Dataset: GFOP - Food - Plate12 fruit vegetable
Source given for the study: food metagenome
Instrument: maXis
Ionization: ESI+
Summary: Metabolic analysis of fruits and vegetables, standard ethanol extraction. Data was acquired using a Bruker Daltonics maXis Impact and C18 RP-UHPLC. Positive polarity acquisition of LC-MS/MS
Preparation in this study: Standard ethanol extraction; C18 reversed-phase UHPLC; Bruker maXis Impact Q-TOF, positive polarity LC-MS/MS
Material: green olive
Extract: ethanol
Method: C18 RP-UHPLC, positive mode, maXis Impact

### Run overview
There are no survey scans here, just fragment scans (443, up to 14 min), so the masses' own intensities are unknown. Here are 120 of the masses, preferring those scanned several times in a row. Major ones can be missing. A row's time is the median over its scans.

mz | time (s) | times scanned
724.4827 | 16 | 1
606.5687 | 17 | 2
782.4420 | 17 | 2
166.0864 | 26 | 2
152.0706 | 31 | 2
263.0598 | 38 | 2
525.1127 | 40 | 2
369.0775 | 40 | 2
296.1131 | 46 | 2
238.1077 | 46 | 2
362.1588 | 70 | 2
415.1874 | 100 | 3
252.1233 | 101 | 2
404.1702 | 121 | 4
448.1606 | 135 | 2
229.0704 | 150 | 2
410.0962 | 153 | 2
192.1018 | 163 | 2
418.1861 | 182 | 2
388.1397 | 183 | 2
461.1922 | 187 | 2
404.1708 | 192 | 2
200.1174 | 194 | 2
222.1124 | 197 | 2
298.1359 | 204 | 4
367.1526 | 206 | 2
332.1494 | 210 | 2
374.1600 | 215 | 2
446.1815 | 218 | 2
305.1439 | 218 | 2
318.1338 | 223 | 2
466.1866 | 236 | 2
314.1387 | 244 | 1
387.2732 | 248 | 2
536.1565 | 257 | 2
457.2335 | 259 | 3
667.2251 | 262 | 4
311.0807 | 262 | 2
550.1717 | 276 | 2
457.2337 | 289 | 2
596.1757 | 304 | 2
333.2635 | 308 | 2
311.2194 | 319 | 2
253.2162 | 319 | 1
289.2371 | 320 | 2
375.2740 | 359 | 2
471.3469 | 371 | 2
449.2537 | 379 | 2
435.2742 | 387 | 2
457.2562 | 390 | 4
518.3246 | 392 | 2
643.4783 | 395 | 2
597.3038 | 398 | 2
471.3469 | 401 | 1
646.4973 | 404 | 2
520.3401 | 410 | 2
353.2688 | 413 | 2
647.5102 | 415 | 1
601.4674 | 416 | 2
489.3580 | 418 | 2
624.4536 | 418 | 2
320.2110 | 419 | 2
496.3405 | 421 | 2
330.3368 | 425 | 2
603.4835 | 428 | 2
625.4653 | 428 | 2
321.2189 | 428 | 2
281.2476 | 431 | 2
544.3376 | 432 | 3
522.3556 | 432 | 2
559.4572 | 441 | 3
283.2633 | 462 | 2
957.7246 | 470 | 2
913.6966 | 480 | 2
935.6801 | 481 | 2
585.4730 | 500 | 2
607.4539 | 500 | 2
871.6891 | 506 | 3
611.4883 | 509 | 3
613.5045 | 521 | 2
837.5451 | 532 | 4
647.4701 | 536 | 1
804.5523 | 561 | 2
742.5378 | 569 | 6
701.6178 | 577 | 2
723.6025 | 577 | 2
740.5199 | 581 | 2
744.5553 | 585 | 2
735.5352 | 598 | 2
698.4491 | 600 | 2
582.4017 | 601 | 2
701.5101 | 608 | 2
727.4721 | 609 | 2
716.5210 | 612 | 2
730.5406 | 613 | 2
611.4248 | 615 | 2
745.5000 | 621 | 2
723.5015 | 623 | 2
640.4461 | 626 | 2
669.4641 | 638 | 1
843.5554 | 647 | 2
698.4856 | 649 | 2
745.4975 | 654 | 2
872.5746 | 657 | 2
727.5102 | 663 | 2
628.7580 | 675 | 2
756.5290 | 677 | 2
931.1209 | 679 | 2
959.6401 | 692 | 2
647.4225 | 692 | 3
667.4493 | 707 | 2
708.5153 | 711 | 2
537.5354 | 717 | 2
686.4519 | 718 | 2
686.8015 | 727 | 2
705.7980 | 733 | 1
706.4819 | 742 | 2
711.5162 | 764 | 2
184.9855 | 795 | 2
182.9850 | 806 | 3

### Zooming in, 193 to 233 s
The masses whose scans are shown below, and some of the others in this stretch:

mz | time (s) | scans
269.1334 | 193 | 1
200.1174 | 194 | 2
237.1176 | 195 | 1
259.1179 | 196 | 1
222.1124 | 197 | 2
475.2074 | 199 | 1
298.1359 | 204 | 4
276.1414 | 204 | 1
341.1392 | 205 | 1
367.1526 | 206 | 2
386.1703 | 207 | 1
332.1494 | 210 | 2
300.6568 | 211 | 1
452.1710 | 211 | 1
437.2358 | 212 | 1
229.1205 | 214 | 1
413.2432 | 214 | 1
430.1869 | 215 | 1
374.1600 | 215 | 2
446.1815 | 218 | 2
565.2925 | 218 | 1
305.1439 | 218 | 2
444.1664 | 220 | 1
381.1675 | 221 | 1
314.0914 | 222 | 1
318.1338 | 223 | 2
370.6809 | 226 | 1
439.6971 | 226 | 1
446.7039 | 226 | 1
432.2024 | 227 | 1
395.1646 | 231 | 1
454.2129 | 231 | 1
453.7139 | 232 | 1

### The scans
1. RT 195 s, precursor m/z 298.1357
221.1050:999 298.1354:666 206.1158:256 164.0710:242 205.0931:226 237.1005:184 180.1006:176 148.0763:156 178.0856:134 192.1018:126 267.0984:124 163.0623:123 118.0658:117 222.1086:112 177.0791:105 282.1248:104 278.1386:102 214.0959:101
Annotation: No confident formula. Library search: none.

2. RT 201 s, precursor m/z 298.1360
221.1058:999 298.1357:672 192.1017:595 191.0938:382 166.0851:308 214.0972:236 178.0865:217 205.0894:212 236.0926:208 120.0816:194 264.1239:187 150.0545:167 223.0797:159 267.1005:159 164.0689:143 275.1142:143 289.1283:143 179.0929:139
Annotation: Reads as calcium adduct ion (CaC10H28NO4S+). (p = 0.52)

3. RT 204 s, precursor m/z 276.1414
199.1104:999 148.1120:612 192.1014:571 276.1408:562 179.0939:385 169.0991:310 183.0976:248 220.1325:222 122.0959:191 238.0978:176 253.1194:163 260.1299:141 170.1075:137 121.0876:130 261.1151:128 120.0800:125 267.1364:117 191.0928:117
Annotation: By mass alone: 148.1120 C10H14N+, 122.0959 C8H12N+, 120.0800 C8H10N+. No confident formula. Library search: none.

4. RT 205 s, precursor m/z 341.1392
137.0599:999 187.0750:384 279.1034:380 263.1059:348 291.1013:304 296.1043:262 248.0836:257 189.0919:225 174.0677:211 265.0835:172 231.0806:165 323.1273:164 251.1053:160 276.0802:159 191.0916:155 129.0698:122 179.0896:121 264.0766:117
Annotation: Ion formula C20H21O5+; adduct and structure open. (p = 1.00).
Annotated peaks:
  323.1273: C20H19O4+ loss of H2O
  296.1043: C18H16O4+•
  291.1013: C19H15O3+
  264.0766: C17H12O3+•
  263.1059: C18H15O2+ loss of C2H6O3
  251.1053: C17H15O2+ loss of C3H6O3
  248.0836: C17H12O2+•
  231.0806: C17H11O+
  191.0916: C8H15O5+ loss of C12H6
  187.0750: C12H11O2+ loss of C8H10O3
  174.0677: C11H10O2+•
  137.0599: C8H9O2+
  129.0698: C10H9+
Structure candidates for C20H22O6 [M+H-H2O]+, most likely first:
  pinoresinol, COc1cc(C2OCC3C(c4ccc(O)c(OC)c4)OCC23)ccc1O 0.27
  COc1cc(C2c3cc(O)c(OC)cc3CC3C(O)OCC23)ccc1O 0.07
  something else 0.66

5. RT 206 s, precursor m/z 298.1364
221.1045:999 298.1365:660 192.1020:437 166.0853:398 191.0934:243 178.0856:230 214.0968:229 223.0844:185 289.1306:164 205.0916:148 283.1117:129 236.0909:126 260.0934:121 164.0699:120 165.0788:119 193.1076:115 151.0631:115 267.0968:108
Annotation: Reads as calcium adduct ion (CaC10H28NO4S+). (p = 0.52)

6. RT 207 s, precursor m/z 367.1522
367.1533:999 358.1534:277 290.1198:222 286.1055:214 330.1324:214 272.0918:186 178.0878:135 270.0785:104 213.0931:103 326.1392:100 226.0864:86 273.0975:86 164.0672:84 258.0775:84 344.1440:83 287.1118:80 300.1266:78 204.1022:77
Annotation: No confident formula. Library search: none.

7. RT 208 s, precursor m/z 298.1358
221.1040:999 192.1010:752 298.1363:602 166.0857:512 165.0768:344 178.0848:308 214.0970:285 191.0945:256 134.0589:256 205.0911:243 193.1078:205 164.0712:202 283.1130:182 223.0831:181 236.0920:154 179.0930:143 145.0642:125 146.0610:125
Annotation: Reads as calcium adduct ion (CaC10H28NO4S+). (p = 0.52)

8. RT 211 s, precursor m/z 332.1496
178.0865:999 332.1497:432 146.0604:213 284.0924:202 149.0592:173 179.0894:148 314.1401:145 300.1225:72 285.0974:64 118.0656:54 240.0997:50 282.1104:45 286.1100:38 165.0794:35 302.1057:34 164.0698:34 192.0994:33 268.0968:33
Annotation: Ion C18H22NO5+, likely [M+H]+ of C18H21NO5; structure open. (p = 0.82).
Annotated peaks:
  332.1497: C18H22NO5+ (precursor)
  300.1225: C17H18NO4+ loss of CH4O
  284.0924: C16H14NO4+
  178.0865: C10H12NO2+ loss of C8H10O3
  149.0592: C9H9O2+ loss of C9H13NO3
  146.0604: C9H8NO+ loss of C9H14O4
  118.0656: C8H8N+

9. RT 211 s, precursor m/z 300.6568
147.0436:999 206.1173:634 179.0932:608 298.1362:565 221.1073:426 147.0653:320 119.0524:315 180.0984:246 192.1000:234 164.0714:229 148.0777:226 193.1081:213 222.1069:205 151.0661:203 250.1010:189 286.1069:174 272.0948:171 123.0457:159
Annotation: No confident formula. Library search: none.

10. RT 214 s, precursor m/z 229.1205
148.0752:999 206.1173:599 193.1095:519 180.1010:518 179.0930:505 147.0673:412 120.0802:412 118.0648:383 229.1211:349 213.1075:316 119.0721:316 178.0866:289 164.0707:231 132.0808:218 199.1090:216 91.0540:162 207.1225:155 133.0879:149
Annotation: Neutral losses: CH2O to 199.1090. By mass alone: 120.0802 C8H10N+, 91.0540 C7H7+. Often a marker: 120.0802 (phenylalanine immonium), 91.0540 (benzyl or tropylium); isomers are possible. No confident formula. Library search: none.

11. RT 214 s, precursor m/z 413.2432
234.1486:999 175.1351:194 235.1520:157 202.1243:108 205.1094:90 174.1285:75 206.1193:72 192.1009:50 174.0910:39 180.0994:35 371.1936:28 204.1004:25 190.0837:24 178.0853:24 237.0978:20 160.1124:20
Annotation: Ion C24H33N2O4+, likely [M+H]+ of C24H32N2O4; structure open. (p = 0.80).
Annotated peaks:
  234.1486: C14H20NO2+ loss of C10H13NO2
  192.1009: C11H14NO2+
  175.1351: C12H17N+•
  174.1285: C12H16N+

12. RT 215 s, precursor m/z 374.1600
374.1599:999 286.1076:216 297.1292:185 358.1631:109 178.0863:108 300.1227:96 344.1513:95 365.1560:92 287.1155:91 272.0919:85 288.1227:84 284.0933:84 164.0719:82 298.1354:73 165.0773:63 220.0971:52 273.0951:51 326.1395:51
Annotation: Best ion formula, uncertain: C20H24NO6+.

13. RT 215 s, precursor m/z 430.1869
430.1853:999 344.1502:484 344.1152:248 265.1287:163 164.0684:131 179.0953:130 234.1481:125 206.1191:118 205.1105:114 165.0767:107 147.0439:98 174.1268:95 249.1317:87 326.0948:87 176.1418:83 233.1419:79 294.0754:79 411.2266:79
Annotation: By mass alone: 174.1268 C12H16N+. Formula candidates: C20H29FNO8+ 0.14. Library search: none.

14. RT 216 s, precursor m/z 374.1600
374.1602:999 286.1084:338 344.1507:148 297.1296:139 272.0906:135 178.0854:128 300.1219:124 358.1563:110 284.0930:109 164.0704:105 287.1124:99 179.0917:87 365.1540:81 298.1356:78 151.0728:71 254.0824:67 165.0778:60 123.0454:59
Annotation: Best ion formula, uncertain: C20H24NO6+.

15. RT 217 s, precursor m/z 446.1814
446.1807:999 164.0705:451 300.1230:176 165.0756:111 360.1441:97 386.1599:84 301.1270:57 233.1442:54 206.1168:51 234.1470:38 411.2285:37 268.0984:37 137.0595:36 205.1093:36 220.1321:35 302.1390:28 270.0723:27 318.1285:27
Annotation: Tentatively Dubiusine, COc1cc2c(cc1OC(=O)CC(C)O)C1C(OC2=O)C(OC(C)=O)C=C2CCN(C)C21 (C23H27NO8, [M+H]+). (p = 0.67).
Annotated peaks:
  446.1807: C23H28NO8+ (precursor)
  386.1599: C21H24NO6+ loss of C2H4O2
  360.1441: C19H22NO6+ loss of C4H6O2
  302.1390: C17H20NO4+ loss of C6H8O4
  300.1230: C17H18NO4+ loss of C6H10O4
  220.1321: C13H18NO2+
  206.1168: C12H16NO2+
  164.0705: C9H10NO2+
  137.0595: C8H9O2+
Structure candidates for C23H27NO8 [M+H]+, most likely first:
  Dubiusine, COc1cc2c(cc1OC(=O)CC(C)O)C1C(OC2=O)C(OC(C)=O)C=C2CCN(C)C21 0.67
  something else 0.33

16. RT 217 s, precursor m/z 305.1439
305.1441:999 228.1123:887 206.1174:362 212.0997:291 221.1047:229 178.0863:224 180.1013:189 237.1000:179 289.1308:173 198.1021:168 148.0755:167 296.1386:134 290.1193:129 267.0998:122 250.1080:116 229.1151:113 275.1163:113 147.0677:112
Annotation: No confident formula. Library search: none.

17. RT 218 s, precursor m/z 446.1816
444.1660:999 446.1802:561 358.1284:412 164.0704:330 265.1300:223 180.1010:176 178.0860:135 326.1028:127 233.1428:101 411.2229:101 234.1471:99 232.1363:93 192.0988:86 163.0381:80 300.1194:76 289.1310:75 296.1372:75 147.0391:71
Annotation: Best ion formula, uncertain: C23H28NO8+. (p = 0.54).
Annotated peaks:
  446.1802: C23H28NO8+ (precursor)
  358.1284: C19H20NO6+ loss of C4H8O2
  326.1028: C18H16NO5+ loss of C5H12O3
  265.1300: C14H19NO4+•
  180.1010: C10H14NO2+
  178.0860: C10H12NO2+
  164.0704: C9H10NO2+
  163.0381: C9H7O3+

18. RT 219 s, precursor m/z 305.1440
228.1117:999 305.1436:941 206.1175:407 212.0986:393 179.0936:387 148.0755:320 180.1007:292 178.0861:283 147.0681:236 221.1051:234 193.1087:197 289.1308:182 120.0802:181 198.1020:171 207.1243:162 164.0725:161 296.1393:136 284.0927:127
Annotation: By mass alone: 120.0802 C8H10N+. Often a marker: 120.0802 (phenylalanine immonium); isomers are possible. No confident formula. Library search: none.

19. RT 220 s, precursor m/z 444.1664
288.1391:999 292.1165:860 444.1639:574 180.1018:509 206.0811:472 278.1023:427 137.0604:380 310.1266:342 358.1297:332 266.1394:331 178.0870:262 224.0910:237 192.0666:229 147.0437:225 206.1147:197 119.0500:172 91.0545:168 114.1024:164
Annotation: By mass alone: 114.1024 C5H12N3+, 91.0545 C7H7+. Often a marker: 91.0545 (benzyl or tropylium); isomers are possible. No confident formula. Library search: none.

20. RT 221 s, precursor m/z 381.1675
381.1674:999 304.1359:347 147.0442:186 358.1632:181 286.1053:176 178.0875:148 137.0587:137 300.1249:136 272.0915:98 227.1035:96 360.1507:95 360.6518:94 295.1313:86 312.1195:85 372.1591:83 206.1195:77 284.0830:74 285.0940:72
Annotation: Neutral losses: C8H13NO5 to 178.0875. No confident formula. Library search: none.

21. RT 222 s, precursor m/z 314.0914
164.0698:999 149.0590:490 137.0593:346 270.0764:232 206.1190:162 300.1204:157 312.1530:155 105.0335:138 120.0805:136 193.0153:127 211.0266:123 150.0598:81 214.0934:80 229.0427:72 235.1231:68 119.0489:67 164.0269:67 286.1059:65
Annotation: By mass alone: 120.0805 C8H10N+. No confident formula. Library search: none.

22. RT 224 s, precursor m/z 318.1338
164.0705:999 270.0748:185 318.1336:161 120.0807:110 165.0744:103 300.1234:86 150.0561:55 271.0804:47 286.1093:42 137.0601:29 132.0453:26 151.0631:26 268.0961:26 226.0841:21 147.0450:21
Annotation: Ion C17H20NO5+, likely [M+H]+ of C17H19NO5; structure open. (p = 0.70).
Annotated peaks:
  318.1336: C17H20NO5+ (precursor)
  300.1234: C17H18NO4+ loss of H2O
  270.0748: C15H12NO4+
  164.0705: C9H10NO2+ loss of C8H10O3
  120.0807: C8H10N+ loss of C9H10O5

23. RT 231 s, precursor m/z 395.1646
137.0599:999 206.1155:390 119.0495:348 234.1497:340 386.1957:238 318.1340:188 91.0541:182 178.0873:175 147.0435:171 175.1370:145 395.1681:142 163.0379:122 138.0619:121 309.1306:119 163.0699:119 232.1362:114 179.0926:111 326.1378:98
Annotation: By mass alone: 137.0599 C8H9O2+, 91.0541 C7H7+. Often a marker: 91.0541 (benzyl or tropylium); isomers are possible. No confident formula. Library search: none.

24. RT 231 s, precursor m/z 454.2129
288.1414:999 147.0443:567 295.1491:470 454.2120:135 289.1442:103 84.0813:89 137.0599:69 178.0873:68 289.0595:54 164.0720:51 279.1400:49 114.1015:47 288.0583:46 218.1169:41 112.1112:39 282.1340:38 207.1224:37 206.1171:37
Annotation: Best ion formula, uncertain: C28H28N3O3+.

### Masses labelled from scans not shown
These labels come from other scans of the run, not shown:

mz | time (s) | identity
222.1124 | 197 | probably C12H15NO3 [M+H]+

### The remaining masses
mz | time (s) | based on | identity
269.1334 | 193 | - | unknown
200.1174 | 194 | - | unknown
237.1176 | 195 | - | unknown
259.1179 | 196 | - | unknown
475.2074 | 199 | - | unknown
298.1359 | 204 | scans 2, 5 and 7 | probably a calcium adduct ion
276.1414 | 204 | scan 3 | unknown
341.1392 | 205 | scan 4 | C20H21O5+
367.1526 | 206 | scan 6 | unknown
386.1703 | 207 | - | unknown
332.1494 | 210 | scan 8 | probably C18H21NO5 [M+H]+
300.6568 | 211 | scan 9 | unknown
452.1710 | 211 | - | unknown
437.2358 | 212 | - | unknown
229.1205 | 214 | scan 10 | unknown
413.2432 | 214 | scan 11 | probably C24H32N2O4 [M+H]+
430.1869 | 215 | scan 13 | unknown
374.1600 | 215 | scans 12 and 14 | tentatively C20H24NO6+
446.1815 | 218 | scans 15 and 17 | tentatively Dubiusine, C23H27NO8 [M+H]+
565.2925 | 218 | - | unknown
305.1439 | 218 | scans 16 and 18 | unknown
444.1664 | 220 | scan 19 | unknown
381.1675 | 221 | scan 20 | unknown
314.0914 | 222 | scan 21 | unknown
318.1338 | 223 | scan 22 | probably C17H19NO5 [M+H]+
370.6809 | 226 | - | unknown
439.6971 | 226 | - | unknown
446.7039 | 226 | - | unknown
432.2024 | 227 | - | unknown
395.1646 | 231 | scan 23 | unknown
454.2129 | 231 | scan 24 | tentatively C28H28N3O3+
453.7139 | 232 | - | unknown